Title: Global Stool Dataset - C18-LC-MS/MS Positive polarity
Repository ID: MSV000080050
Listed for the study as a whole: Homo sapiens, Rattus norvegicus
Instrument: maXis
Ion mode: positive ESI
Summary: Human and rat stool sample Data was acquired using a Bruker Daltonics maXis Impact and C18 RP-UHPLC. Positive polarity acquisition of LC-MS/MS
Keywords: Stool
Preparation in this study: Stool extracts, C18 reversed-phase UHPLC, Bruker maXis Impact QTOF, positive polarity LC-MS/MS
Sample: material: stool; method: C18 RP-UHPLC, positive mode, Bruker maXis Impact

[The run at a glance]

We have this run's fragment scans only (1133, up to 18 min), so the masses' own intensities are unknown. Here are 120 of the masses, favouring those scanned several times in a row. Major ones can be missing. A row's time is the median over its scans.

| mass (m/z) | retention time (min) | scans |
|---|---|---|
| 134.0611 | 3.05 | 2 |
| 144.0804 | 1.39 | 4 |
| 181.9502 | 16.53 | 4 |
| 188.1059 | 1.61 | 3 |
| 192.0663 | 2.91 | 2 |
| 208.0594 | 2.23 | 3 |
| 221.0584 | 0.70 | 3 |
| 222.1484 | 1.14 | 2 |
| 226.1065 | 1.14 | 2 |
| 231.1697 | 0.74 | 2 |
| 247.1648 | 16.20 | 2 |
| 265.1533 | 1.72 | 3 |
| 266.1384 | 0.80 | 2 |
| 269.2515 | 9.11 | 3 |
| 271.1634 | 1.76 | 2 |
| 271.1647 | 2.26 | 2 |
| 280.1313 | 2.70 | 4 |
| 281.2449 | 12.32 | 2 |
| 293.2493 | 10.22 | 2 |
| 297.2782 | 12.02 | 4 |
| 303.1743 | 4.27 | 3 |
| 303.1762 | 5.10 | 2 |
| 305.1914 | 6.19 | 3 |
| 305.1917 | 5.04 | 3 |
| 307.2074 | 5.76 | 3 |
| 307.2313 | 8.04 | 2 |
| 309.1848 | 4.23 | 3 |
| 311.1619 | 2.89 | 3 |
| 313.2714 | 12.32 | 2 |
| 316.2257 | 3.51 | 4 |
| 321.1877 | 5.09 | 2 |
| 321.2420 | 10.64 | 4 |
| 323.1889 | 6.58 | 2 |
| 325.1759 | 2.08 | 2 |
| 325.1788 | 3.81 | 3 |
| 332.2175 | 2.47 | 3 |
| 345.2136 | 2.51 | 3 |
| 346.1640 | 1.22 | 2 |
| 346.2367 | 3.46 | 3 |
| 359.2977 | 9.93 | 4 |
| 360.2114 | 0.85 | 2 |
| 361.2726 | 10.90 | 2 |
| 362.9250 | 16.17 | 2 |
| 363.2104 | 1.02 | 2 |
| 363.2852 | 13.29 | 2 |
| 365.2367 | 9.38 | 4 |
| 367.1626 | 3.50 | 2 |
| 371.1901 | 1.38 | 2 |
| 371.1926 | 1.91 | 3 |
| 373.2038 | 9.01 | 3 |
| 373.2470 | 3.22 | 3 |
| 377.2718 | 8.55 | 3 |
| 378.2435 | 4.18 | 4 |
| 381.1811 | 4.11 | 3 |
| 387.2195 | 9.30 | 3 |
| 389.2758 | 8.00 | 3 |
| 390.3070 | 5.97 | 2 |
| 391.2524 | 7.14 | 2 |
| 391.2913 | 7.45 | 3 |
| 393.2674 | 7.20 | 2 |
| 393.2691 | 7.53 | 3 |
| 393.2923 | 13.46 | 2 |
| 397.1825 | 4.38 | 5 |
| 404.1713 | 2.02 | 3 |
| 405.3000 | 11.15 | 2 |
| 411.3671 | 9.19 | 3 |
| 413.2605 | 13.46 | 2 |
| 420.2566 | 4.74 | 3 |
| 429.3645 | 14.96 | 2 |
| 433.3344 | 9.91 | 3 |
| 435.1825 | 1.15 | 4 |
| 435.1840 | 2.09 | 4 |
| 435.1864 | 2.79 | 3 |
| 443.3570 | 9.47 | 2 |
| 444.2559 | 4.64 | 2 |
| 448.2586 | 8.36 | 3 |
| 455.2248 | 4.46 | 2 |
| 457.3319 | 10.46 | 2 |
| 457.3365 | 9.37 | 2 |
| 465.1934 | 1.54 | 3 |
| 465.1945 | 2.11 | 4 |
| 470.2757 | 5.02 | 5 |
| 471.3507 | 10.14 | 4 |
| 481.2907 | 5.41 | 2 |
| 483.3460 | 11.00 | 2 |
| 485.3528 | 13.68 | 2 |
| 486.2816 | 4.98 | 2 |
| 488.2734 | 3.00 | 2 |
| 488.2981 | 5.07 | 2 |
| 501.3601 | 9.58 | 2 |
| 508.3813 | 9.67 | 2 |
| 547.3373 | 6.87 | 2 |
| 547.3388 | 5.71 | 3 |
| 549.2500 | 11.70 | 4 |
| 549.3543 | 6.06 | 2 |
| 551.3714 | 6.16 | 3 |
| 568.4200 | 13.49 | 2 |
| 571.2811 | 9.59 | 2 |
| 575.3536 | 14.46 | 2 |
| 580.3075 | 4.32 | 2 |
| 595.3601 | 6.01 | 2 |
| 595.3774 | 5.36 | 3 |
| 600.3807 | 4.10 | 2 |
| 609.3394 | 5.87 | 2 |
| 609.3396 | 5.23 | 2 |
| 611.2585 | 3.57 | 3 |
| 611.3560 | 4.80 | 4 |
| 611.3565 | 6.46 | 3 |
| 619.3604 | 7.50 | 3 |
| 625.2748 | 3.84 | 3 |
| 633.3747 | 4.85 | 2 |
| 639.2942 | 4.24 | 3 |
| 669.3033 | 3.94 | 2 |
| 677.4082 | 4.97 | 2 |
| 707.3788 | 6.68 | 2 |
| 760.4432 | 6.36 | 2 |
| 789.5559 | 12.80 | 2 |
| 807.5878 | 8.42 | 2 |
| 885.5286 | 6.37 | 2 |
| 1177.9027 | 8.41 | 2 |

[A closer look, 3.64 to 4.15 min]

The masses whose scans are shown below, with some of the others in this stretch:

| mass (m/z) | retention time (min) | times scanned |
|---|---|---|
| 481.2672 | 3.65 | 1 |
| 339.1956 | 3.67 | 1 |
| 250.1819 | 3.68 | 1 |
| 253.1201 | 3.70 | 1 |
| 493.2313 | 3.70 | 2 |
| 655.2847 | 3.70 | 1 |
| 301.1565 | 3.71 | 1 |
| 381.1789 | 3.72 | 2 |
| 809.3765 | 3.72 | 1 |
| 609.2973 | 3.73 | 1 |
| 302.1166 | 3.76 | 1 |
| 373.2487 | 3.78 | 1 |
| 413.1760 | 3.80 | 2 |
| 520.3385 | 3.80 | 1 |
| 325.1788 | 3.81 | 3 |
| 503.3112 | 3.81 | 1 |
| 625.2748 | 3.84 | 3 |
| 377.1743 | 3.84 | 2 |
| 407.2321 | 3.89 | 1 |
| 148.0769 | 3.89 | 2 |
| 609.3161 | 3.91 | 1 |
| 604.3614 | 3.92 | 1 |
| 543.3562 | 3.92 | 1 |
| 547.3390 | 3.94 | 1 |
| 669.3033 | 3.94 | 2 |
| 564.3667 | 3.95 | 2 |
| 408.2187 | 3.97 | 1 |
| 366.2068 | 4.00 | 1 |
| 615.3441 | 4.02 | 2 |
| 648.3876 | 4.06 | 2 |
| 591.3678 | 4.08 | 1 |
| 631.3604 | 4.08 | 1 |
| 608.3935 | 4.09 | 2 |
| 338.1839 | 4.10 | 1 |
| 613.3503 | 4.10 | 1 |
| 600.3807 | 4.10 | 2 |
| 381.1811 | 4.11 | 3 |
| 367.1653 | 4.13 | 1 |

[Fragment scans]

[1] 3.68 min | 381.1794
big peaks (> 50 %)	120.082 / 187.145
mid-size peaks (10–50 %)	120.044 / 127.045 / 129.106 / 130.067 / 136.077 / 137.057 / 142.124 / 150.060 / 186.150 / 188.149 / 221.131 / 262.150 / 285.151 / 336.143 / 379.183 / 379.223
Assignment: Tentative composition C22H25N2O4+.

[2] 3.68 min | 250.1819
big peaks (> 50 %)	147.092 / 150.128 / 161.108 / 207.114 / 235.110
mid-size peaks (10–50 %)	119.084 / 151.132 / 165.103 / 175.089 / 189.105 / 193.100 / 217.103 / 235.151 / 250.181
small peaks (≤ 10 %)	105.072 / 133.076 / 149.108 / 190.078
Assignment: Tentative composition C15H24NO2+. This scan alone may not settle the call. Much of the strong signal is not assigned to this ion.

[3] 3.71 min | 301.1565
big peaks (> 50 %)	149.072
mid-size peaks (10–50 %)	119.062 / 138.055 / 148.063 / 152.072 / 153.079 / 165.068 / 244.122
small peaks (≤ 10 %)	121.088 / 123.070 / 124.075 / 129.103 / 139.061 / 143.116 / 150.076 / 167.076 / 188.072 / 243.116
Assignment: Tentative composition C17H21N2O3+. This scan alone may not settle the call.

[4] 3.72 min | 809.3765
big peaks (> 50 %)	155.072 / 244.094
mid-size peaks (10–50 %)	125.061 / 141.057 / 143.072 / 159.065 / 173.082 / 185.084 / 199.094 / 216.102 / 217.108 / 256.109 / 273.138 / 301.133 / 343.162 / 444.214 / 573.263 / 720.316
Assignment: Low-mass fragments fit 125.061 C7H9O2+.

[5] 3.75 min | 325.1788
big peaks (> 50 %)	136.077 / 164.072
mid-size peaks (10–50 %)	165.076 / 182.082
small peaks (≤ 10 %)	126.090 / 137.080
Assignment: Tentative composition C19H26NaO3+. Another ion of the same compound would help confirm this. Much of the strong signal is not assigned to this ion.

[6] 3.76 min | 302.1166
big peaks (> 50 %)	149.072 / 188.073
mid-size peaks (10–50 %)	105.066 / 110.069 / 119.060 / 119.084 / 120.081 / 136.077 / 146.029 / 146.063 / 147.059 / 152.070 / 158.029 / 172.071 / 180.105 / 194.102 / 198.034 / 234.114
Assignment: Low-mass fragments fit 120.081 C8H10N+, 119.060 C7H7N2+. Commonly read as 120.081 (phenylalanine immonium), though other structures fit. Formula candidates: C12H20N3O4S+, score 0.46.

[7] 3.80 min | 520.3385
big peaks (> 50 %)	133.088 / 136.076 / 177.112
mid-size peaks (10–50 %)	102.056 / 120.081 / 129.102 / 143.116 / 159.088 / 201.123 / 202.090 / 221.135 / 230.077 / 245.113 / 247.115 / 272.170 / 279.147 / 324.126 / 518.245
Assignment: Low-mass fragments fit 136.076 C8H10NO+, 120.081 C8H10N+, 102.056 C4H8NO2+. Commonly read as 136.076 (tyrosine immonium), 120.081 (phenylalanine immonium), though other structures fit.

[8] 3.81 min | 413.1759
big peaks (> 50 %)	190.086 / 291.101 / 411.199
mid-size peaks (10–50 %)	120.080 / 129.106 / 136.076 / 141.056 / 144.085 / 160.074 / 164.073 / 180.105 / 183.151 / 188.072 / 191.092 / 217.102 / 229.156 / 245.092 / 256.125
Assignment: No confident match or formula.

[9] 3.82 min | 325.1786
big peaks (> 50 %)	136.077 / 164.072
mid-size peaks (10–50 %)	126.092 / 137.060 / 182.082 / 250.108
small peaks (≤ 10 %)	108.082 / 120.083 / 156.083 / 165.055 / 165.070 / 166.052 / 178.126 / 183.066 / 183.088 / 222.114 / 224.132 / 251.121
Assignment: Tentative composition C19H26NaO3+. Another ion of the same compound would help confirm this. Much of the strong signal is not assigned to this ion.

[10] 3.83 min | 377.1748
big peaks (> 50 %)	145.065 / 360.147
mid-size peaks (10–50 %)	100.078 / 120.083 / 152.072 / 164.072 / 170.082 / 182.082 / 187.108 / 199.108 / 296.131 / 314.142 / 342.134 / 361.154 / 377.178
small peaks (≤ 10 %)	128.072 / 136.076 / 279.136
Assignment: Losses from the precursor: NH3 to 360.147. Low-mass fragments fit 136.076 C8H10NO+.

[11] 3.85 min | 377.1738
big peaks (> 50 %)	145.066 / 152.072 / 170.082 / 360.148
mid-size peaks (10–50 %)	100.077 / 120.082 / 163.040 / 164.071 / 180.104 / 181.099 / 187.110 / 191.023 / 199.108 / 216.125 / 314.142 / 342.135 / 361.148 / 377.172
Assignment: Losses from the precursor: NH3 to 360.148, H2O + NH3 to 342.135.

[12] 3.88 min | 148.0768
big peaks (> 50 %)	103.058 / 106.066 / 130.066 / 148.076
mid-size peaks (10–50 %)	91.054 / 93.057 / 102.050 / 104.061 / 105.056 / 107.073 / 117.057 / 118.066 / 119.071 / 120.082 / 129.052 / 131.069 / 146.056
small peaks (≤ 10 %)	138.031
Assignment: The ion is C9H10NO+. This scan alone may not settle the call.

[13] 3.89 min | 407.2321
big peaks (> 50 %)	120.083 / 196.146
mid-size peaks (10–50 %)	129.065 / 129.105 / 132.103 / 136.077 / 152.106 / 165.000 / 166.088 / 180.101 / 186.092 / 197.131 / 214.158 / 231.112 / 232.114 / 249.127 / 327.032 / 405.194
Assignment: Tentative composition C20H31N4O5+. This scan alone may not settle the call.
Fragment ions: 129.065 C5H9N2O2+; 132.103 C6H14NO2+; 152.106 C9H14NO+; 180.101 C10H14NO2+; 186.092 C12H12NO+; 197.131 C15H17+; 214.158 C15H20N+; 231.112 C13H15N2O2+; 249.127 C18H17O+

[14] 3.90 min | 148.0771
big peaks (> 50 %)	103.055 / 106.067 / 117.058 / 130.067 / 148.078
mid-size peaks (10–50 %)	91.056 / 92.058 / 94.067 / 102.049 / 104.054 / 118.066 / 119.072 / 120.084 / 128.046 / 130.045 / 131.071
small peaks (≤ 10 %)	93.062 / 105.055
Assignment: Losses from the precursor: H2O to 130.067, CH2O to 118.066, C2H2O to 106.067, CH3NO to 103.055. Low-mass fragments fit 118.066 C8H8N+.

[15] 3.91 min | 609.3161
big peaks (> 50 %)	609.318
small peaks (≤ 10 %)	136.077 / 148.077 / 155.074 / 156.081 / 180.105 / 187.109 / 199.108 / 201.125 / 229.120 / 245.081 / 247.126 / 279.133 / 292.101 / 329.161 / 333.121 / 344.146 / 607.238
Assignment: Low-mass fragments fit 156.081 C11H10N+.

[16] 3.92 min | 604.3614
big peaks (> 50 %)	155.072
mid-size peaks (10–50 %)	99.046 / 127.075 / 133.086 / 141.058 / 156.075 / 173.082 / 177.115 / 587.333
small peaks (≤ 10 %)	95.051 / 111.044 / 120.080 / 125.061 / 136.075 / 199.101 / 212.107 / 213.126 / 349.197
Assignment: Losses from the precursor: NH3 to 587.333. Low-mass fragments fit 125.061 C7H9O2+, 120.080 C8H10N+.

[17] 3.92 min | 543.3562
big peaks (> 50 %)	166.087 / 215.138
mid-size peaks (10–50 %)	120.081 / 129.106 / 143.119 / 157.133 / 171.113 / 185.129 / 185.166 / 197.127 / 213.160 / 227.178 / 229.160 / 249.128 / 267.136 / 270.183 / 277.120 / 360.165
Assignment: Low-mass fragments fit 143.119 C7H15N2O+, 120.081 C8H10N+. Commonly read as 120.081 (phenylalanine immonium), though other structures fit.

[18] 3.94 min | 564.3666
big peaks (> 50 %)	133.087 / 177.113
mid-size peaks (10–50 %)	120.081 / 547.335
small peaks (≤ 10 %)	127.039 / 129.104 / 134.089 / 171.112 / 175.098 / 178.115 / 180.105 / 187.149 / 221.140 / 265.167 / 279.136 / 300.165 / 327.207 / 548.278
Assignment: Low-mass fragments fit 120.081 C8H10N+. Commonly read as 120.081 (phenylalanine immonium), though other structures fit.

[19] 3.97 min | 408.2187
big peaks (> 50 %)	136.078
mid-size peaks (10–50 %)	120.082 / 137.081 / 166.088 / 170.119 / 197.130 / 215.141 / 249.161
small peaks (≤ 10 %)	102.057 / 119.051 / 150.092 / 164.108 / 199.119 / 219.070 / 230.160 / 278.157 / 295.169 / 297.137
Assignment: Low-mass fragments fit 150.092 C9H12NO+.

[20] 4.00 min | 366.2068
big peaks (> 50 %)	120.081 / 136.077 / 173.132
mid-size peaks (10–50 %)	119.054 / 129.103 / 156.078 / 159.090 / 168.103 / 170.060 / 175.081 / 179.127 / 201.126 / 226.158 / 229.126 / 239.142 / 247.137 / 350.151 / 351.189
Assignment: Low-mass fragments fit 129.103 C6H13N2O+, 120.081 C8H10N+. Commonly read as 120.081 (phenylalanine immonium), though other structures fit.

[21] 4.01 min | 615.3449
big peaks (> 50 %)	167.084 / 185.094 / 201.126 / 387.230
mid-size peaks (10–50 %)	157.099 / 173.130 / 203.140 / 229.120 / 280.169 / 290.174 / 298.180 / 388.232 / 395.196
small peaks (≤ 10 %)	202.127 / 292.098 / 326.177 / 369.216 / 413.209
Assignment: Tentative composition C33H52NaO9+. Another ion of the same compound would help confirm this.
Fragment ions: 203.140 C12H20NaO+

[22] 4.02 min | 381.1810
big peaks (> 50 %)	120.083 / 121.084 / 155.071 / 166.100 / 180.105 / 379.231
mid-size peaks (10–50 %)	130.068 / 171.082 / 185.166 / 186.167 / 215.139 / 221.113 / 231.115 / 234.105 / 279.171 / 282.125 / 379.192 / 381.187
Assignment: Tentative composition C22H25N2O4+.

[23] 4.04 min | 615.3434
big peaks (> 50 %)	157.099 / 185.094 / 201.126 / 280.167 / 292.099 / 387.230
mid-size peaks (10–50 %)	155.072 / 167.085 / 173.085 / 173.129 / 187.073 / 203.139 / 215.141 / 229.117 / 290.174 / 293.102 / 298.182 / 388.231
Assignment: Unknown.

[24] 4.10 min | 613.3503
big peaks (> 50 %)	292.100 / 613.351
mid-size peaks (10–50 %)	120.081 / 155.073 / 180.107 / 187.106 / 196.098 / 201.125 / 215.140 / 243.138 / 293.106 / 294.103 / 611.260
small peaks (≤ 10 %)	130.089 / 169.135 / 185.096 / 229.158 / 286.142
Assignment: Low-mass fragments fit 120.081 C8H10N+. Commonly read as 120.081 (phenylalanine immonium), though other structures fit.

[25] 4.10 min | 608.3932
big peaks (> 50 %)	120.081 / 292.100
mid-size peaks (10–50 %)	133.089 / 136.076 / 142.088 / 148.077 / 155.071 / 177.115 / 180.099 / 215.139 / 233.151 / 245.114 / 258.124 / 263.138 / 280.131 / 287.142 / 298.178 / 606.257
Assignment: Low-mass fragments fit 120.081 C8H10N+. Commonly read as 120.081 (phenylalanine immonium), though other structures fit.

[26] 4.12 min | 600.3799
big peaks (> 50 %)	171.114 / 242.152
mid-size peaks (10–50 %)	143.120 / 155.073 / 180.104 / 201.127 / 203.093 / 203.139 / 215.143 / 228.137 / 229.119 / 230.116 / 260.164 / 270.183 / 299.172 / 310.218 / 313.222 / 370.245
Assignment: No confident match or formula.

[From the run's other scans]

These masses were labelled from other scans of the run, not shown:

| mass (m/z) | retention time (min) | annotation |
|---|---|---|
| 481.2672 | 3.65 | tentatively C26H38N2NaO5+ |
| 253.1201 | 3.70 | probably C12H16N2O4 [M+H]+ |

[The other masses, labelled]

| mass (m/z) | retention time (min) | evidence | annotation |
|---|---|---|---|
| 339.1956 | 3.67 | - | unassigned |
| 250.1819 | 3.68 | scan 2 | tentatively C15H24NO2+ (the spectrum may be mixed) |
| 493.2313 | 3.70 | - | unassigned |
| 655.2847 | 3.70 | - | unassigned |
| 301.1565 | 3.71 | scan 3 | tentatively C17H21N2O3+ |
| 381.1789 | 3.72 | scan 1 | tentatively C22H25N2O4+ |
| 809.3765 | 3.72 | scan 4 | unassigned |
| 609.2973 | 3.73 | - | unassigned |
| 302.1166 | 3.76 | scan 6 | unassigned |
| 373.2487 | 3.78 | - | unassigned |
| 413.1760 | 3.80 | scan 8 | unassigned |
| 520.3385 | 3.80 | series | probably an ethoxylated polymer, in a series with steps of C2H4O |
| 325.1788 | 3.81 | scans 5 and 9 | tentatively C19H26NaO3+ (the spectrum may be mixed) |
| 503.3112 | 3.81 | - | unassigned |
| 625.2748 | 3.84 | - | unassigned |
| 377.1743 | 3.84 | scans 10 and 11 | unassigned |
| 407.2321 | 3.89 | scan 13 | tentatively C20H31N4O5+ |
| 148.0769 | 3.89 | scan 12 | probably C9H10NO+ |
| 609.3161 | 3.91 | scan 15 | unassigned |
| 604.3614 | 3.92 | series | probably an ethoxylated polymer, in a series with steps of C2H4O |
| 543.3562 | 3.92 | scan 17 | unassigned |
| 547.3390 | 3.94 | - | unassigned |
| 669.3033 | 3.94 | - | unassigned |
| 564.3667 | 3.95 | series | probably an ethoxylated polymer, in a series with steps of C2H4O |
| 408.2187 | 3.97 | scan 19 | unassigned |
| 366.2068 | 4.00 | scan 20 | unassigned |
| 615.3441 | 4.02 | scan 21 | tentatively C33H52NaO9+ |
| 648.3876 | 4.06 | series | probably an ethoxylated polymer, in a series with steps of C2H4O |
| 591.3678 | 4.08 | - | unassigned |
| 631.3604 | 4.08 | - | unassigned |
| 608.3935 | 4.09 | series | probably an ethoxylated polymer, in a series with steps of C2H4O |
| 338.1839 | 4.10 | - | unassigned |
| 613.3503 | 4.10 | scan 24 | unassigned |
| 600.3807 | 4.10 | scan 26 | unassigned |
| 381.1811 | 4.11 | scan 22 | tentatively C22H25N2O4+ |
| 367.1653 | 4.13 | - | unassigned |